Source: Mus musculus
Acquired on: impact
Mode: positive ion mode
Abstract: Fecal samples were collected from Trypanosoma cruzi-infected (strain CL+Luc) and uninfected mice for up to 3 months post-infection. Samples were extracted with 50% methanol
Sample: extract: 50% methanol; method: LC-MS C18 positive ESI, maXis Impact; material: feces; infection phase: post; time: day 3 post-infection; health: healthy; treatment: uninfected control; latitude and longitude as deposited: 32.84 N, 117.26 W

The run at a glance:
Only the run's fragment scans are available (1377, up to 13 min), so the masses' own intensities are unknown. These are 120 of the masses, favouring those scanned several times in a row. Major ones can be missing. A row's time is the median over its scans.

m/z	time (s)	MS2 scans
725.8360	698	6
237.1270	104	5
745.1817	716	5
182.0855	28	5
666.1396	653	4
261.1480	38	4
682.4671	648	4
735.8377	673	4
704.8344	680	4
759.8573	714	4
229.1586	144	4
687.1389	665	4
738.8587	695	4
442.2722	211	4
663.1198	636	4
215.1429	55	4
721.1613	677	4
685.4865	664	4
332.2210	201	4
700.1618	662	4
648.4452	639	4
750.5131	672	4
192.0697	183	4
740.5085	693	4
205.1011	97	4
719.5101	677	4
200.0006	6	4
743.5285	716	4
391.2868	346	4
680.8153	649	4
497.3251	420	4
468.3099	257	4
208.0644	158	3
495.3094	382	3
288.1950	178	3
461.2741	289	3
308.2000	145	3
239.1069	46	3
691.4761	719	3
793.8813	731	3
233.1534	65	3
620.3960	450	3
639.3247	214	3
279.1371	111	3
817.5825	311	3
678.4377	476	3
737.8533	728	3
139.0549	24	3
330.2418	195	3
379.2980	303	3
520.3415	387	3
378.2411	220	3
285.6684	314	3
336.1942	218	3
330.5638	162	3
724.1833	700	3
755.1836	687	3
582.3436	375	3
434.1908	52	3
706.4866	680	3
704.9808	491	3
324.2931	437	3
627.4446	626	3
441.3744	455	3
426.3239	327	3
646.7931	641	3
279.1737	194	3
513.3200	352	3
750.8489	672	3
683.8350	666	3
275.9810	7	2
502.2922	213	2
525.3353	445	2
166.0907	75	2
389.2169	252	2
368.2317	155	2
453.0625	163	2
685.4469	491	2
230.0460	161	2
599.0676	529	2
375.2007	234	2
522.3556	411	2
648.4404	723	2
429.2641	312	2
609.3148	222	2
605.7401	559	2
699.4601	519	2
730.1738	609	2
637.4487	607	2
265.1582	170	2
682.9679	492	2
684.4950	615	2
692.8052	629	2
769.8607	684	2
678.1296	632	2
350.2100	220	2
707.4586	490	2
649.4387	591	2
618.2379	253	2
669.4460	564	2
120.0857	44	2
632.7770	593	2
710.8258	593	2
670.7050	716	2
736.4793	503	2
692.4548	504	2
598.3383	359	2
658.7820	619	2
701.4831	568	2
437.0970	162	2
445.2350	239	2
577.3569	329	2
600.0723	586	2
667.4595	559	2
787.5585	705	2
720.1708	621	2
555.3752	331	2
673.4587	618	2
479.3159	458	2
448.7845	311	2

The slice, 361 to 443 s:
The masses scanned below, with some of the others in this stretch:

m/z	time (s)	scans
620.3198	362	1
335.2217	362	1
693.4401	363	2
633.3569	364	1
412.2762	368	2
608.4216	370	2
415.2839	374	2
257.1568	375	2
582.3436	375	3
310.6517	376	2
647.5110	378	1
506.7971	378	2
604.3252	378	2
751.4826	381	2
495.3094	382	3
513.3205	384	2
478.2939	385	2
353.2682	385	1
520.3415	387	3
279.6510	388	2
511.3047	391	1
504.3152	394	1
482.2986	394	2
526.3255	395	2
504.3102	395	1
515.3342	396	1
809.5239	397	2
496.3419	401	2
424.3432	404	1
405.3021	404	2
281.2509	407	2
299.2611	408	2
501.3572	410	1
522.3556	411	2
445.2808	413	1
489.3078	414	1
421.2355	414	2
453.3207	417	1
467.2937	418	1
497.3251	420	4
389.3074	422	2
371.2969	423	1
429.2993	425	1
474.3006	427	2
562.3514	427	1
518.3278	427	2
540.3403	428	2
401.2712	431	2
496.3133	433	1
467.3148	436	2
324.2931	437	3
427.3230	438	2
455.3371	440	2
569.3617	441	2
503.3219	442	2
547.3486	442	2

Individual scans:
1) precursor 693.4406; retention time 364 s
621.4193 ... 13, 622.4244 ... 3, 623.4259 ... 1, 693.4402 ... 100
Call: C33H66NaO13+; most likely C33H66O13 as [M+Na]+. No structure assigned. This ion alone may not settle the call. Estimated probability 0.89.

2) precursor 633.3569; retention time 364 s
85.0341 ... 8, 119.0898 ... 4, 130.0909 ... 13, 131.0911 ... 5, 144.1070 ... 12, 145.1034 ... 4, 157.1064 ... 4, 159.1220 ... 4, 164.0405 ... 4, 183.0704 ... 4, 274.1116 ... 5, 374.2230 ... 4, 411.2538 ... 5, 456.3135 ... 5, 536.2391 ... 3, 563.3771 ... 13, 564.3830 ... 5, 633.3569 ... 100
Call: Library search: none. Formula: undetermined.

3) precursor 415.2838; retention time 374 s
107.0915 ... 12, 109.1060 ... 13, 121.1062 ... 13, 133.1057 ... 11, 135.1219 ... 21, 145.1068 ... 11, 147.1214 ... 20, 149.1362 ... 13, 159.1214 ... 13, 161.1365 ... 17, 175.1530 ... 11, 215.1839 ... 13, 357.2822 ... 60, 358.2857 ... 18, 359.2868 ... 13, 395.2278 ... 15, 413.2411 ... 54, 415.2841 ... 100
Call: Composition C24H40NaO4+; not identified further. A better scan would help confirm this. Much of the strong signal is not assigned to this ion.

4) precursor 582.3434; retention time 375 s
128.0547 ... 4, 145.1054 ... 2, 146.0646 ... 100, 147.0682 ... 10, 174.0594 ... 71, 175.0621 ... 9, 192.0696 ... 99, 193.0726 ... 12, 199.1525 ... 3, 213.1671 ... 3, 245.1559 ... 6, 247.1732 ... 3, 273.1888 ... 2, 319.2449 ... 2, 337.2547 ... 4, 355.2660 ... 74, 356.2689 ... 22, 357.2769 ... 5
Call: Composition C34H48NO7+; not identified further. A better scan would help confirm this.

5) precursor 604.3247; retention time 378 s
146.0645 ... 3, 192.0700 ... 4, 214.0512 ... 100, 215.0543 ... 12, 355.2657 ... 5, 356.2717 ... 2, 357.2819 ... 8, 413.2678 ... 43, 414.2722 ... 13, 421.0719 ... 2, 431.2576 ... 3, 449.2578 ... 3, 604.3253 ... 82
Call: Ion formula probably C34H47NNaO7+. Estimated probability 0.64.
Annotated peaks: m/z 214.0512 C12H8NO3+; m/z 604.3253 C34H47NNaO7+ (precursor)
Structure candidates for C34H47NO7 [M+Na]+, most likely first: CC(CCC(=O)O)C1CCC2C3C(O)CC4CC(OC(=O)CC5C(=O)Nc6ccccc65)CCC4(C)C3CC(O)C12C (in silico): 23%; other: 77%

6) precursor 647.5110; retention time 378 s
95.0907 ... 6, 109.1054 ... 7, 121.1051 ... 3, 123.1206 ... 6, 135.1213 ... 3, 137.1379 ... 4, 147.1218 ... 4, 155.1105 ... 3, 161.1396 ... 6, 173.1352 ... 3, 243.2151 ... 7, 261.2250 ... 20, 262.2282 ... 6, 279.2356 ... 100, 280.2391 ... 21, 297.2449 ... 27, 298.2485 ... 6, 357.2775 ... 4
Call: Ion formula probably C36H71O9+. Estimated probability 0.57.
Annotated peaks: m/z 261.2250 C18H29O+; m/z 279.2356 C18H31O2+; m/z 297.2449 C18H33O3+

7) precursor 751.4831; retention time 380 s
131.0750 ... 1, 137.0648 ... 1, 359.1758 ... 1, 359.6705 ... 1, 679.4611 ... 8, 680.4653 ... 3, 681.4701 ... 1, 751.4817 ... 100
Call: Ion formula probably C36H72NaO14+. This ion alone may not settle the call. Estimated probability 0.77.

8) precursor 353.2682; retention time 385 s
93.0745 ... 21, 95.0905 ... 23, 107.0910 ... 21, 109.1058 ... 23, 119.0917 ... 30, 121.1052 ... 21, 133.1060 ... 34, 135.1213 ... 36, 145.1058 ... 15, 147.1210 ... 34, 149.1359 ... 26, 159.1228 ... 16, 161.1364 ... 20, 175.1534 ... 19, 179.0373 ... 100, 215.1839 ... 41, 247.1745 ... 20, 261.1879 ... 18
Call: Ion formula probably C21H37O4+. A better scan would help confirm this. Much of the strong signal is not assigned to this ion.

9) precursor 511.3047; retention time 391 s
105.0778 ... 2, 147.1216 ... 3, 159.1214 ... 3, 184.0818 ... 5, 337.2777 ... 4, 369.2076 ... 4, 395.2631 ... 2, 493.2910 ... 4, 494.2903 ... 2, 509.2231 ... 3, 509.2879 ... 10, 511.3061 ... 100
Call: Ion formula probably C29H44NaO6+. A better scan would help confirm this.

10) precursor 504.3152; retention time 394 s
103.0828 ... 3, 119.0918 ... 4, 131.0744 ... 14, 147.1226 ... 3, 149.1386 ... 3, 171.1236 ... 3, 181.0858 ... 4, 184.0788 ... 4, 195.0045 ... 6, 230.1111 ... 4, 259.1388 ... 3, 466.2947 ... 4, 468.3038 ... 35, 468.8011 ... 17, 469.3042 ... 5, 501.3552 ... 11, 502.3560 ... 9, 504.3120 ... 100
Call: Ion formula probably C25H47NO7P+. May be an in-source fragment.

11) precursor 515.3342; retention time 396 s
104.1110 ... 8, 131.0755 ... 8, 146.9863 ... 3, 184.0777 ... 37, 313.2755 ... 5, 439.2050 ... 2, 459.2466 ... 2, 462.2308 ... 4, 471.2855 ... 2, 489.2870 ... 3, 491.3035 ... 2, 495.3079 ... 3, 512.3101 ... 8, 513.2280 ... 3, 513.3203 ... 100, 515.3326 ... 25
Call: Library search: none. Candidate ion formulas, none certain: C26H47N2O8+ 0.13.

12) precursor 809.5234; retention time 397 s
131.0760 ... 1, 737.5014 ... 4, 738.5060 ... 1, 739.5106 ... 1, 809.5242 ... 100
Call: Ion formula probably C39H78NaO15+. This ion alone may not settle the call. Estimated probability 0.72.
Annotated peaks: m/z 737.5014 C36H74NaO13+ (C3H4O2 lost); m/z 809.5242 C39H78NaO15+ (precursor)

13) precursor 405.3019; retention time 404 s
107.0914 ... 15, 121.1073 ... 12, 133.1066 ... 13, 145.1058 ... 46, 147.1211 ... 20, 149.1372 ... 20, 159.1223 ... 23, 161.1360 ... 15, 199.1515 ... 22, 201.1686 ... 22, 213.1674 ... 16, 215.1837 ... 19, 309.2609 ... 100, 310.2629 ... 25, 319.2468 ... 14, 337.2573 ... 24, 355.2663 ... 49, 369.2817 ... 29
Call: Composition C25H41O4+; not identified further. A better scan would help confirm this.

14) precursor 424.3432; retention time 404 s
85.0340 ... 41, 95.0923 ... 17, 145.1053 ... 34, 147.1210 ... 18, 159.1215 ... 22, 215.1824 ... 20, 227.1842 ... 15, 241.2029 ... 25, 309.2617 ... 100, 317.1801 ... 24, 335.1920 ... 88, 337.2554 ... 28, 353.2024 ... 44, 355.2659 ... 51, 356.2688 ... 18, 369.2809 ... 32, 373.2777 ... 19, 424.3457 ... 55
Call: Ion formula probably C25H46NO4+. A better scan would help confirm this. Much of the strong signal is not assigned to this ion.

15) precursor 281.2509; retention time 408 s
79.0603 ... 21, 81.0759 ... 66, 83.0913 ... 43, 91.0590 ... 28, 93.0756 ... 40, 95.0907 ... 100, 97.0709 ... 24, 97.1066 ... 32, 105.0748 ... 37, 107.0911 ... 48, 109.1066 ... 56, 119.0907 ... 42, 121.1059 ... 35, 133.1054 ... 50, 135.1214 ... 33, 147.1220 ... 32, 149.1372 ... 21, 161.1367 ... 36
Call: Composition C18H33O2+; not identified further. Much of the strong signal is not assigned to this ion.

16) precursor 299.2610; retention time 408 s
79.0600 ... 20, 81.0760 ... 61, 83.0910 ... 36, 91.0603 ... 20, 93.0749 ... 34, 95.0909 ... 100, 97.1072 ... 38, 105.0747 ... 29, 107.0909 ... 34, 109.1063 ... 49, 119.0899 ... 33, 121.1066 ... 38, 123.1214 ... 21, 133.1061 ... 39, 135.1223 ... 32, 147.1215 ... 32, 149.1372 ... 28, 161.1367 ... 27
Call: Composition C18H35O3+; not identified further. This ion alone may not settle the call. Much of the strong signal is not assigned to this ion.

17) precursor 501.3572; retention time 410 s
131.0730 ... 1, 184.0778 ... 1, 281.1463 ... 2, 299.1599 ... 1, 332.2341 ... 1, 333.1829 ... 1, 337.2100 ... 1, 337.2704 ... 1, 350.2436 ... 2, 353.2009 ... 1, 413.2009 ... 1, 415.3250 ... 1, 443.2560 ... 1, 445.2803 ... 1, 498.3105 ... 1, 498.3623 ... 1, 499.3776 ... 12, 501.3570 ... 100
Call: Composition C29H50NaO5+; not identified further. This ion alone may not settle the call.

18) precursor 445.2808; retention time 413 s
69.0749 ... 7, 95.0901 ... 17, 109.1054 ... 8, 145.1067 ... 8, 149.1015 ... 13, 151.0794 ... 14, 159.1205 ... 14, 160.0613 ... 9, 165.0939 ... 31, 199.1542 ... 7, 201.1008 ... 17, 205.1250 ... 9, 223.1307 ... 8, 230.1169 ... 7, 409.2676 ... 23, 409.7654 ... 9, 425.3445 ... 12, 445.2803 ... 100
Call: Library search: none. Formula: undetermined.

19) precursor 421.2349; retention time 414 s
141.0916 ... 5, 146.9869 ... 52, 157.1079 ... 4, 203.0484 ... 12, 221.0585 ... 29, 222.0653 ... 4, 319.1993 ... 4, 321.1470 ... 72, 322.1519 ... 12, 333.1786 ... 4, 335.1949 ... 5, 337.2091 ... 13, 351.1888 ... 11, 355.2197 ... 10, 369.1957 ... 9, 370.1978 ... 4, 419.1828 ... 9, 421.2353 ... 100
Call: Tentatively Tri(butoxyethyl)phosphate, CCCCOCCOP(=O)(OCCOCCCC)OCCOCCCC (C18H39O7P, [M+Na]+).

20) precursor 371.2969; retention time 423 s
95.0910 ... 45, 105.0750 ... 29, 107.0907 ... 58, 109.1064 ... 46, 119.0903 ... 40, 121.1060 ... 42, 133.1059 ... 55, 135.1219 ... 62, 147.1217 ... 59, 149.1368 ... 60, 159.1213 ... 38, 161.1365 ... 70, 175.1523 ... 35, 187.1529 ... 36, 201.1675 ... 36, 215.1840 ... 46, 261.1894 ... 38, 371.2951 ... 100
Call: Ion formula probably C25H39O2+. A better scan would help confirm this. Much of the strong signal is not assigned to this ion.

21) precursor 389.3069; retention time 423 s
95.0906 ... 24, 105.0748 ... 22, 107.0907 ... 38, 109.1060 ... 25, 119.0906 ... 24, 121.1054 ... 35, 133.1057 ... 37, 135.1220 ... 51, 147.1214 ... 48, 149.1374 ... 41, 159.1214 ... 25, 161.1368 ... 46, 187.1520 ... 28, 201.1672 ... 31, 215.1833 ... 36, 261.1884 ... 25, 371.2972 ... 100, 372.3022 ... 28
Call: Composition C25H41O3+; not identified further. A better scan would help confirm this. Much of the strong signal is not assigned to this ion.

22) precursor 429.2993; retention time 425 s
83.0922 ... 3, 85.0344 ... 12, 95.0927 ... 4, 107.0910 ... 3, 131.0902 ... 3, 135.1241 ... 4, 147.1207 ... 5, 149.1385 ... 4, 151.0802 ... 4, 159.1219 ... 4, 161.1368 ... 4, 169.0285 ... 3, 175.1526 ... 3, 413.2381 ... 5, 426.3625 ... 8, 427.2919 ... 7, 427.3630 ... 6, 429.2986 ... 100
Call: Ion formula probably C25H42NaO4+. A better scan would help confirm this.

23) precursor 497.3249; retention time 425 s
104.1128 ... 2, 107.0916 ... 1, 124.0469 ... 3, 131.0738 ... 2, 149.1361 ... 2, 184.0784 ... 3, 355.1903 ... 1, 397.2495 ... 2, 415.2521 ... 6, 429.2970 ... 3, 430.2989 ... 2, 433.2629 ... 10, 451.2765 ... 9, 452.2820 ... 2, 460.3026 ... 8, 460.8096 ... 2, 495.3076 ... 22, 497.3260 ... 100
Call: Ion formula probably C29H46NaO5+. A better scan would help confirm this.

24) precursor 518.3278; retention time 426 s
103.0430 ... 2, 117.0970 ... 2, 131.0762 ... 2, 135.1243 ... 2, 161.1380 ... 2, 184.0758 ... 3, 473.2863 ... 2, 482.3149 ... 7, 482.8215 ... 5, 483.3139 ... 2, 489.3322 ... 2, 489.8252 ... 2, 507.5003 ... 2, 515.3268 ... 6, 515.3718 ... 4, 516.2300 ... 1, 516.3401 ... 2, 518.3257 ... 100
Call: Ion formula probably C26H49NO7P+.

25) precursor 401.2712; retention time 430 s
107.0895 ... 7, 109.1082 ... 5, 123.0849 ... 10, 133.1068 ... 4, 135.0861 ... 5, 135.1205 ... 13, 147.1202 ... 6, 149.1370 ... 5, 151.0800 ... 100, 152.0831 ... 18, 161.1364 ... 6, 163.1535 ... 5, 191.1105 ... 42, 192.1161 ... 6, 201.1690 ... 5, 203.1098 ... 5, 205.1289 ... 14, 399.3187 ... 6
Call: Ion formula probably C23H38NaO4+. This ion alone may not settle the call. Much of the strong signal is not assigned to this ion.

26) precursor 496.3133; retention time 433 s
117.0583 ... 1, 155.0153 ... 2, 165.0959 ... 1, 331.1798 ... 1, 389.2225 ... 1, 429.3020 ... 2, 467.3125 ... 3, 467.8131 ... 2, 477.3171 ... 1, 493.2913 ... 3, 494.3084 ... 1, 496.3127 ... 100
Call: Ion formula probably C24H48O8P+. What was isolated is the M+1 isotope of that ion.

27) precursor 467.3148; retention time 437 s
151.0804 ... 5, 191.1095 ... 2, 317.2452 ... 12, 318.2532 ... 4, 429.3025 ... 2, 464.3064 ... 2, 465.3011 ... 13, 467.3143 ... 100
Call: Ion formula probably C28H44NaO4+. A better scan would help confirm this. Estimated probability 0.81.
Annotated peaks: m/z 191.1095 C12H15O2+; m/z 317.2452 C19H34NaO2+ (C9H10O2 lost); m/z 467.3143 C28H44NaO4+ (precursor)

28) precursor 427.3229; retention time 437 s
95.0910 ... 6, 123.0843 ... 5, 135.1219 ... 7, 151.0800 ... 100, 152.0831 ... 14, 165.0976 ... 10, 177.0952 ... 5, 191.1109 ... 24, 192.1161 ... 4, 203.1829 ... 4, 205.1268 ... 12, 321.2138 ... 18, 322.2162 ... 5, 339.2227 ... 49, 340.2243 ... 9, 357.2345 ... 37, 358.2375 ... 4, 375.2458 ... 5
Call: C28H43O3+; most likely C28H42O3 as [M+H]+. No structure assigned. Much of the strong signal is not assigned to this ion.

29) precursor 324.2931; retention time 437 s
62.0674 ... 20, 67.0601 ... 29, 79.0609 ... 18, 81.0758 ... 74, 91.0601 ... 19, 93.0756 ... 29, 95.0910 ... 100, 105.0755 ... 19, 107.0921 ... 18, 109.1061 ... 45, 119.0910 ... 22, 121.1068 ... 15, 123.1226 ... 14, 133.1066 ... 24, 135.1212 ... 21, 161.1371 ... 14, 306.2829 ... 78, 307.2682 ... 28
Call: Ion formula probably C20H38NO2+. A better scan would help confirm this. Much of the strong signal is not assigned to this ion.

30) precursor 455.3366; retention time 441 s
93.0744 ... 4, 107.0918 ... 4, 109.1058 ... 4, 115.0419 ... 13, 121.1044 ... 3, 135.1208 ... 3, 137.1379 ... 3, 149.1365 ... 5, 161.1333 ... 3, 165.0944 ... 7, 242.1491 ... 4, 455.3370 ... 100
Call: Ion formula probably C24H48NaO6+. A better scan would help confirm this.

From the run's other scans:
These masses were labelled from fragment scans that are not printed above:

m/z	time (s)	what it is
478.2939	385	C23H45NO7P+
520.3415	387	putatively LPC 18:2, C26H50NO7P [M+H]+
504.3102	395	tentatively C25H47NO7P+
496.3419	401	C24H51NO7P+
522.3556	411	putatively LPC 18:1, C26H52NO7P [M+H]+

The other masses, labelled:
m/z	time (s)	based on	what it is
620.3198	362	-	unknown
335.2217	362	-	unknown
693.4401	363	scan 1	probably C33H66O13 [M+Na]+
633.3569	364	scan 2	unknown
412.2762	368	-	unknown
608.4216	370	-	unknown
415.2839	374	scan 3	probably C24H40NaO4+ (the spectrum may be mixed)
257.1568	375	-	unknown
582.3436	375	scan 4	probably C34H48NO7+
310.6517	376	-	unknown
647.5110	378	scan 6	tentatively C36H71O9+
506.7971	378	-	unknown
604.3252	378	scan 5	tentatively C34H47NNaO7+
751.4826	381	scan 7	tentatively C36H72NaO14+
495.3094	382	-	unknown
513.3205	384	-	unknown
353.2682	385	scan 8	tentatively C21H37O4+ (the spectrum may be mixed)
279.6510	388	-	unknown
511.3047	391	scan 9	tentatively C29H44NaO6+
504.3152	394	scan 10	tentatively C25H47NO7P+
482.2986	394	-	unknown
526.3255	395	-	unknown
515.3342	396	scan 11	unknown
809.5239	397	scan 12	tentatively C39H78NaO15+
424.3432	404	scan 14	tentatively C25H46NO4+ (the spectrum may be mixed)
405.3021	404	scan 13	probably C25H41O4+
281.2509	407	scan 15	probably C18H33O2+ (the spectrum may be mixed)
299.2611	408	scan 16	probably C18H35O3+ (the spectrum may be mixed)
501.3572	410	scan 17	probably C29H50NaO5+
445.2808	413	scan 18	unknown
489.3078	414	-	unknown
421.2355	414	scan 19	tentatively Tri(butoxyethyl)phosphate, C18H39O7P [M+Na]+, usually a lab contaminant
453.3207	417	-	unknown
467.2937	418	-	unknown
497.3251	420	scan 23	tentatively C29H46NaO5+
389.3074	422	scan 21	probably C25H41O3+ (the spectrum may be mixed)
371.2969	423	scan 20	tentatively C25H39O2+ (the spectrum may be mixed)
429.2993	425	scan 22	tentatively C25H42NaO4+
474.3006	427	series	likely a PEG-type polymer or detergent, one of a series with steps of C2H4O
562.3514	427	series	likely a PEG-type polymer or detergent, one of a series with steps of C2H4O
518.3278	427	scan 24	tentatively C26H49NO7P+, in a PEG-type series, so probably a contaminant
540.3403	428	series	likely a PEG-type polymer or detergent, one of a series with steps of C2H4O
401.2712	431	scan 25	tentatively C23H38NaO4+ (the spectrum may be mixed)
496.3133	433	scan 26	perhaps an isotope peak of C24H48O8P+, in a PEG-type series, so probably a contaminant
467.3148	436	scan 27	tentatively C28H44NaO4+
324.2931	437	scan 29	tentatively C20H38NO2+ (the spectrum may be mixed)
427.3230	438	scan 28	probably C28H42O3 [M+H]+ (the spectrum may be mixed)
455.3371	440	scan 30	tentatively C24H48NaO6+
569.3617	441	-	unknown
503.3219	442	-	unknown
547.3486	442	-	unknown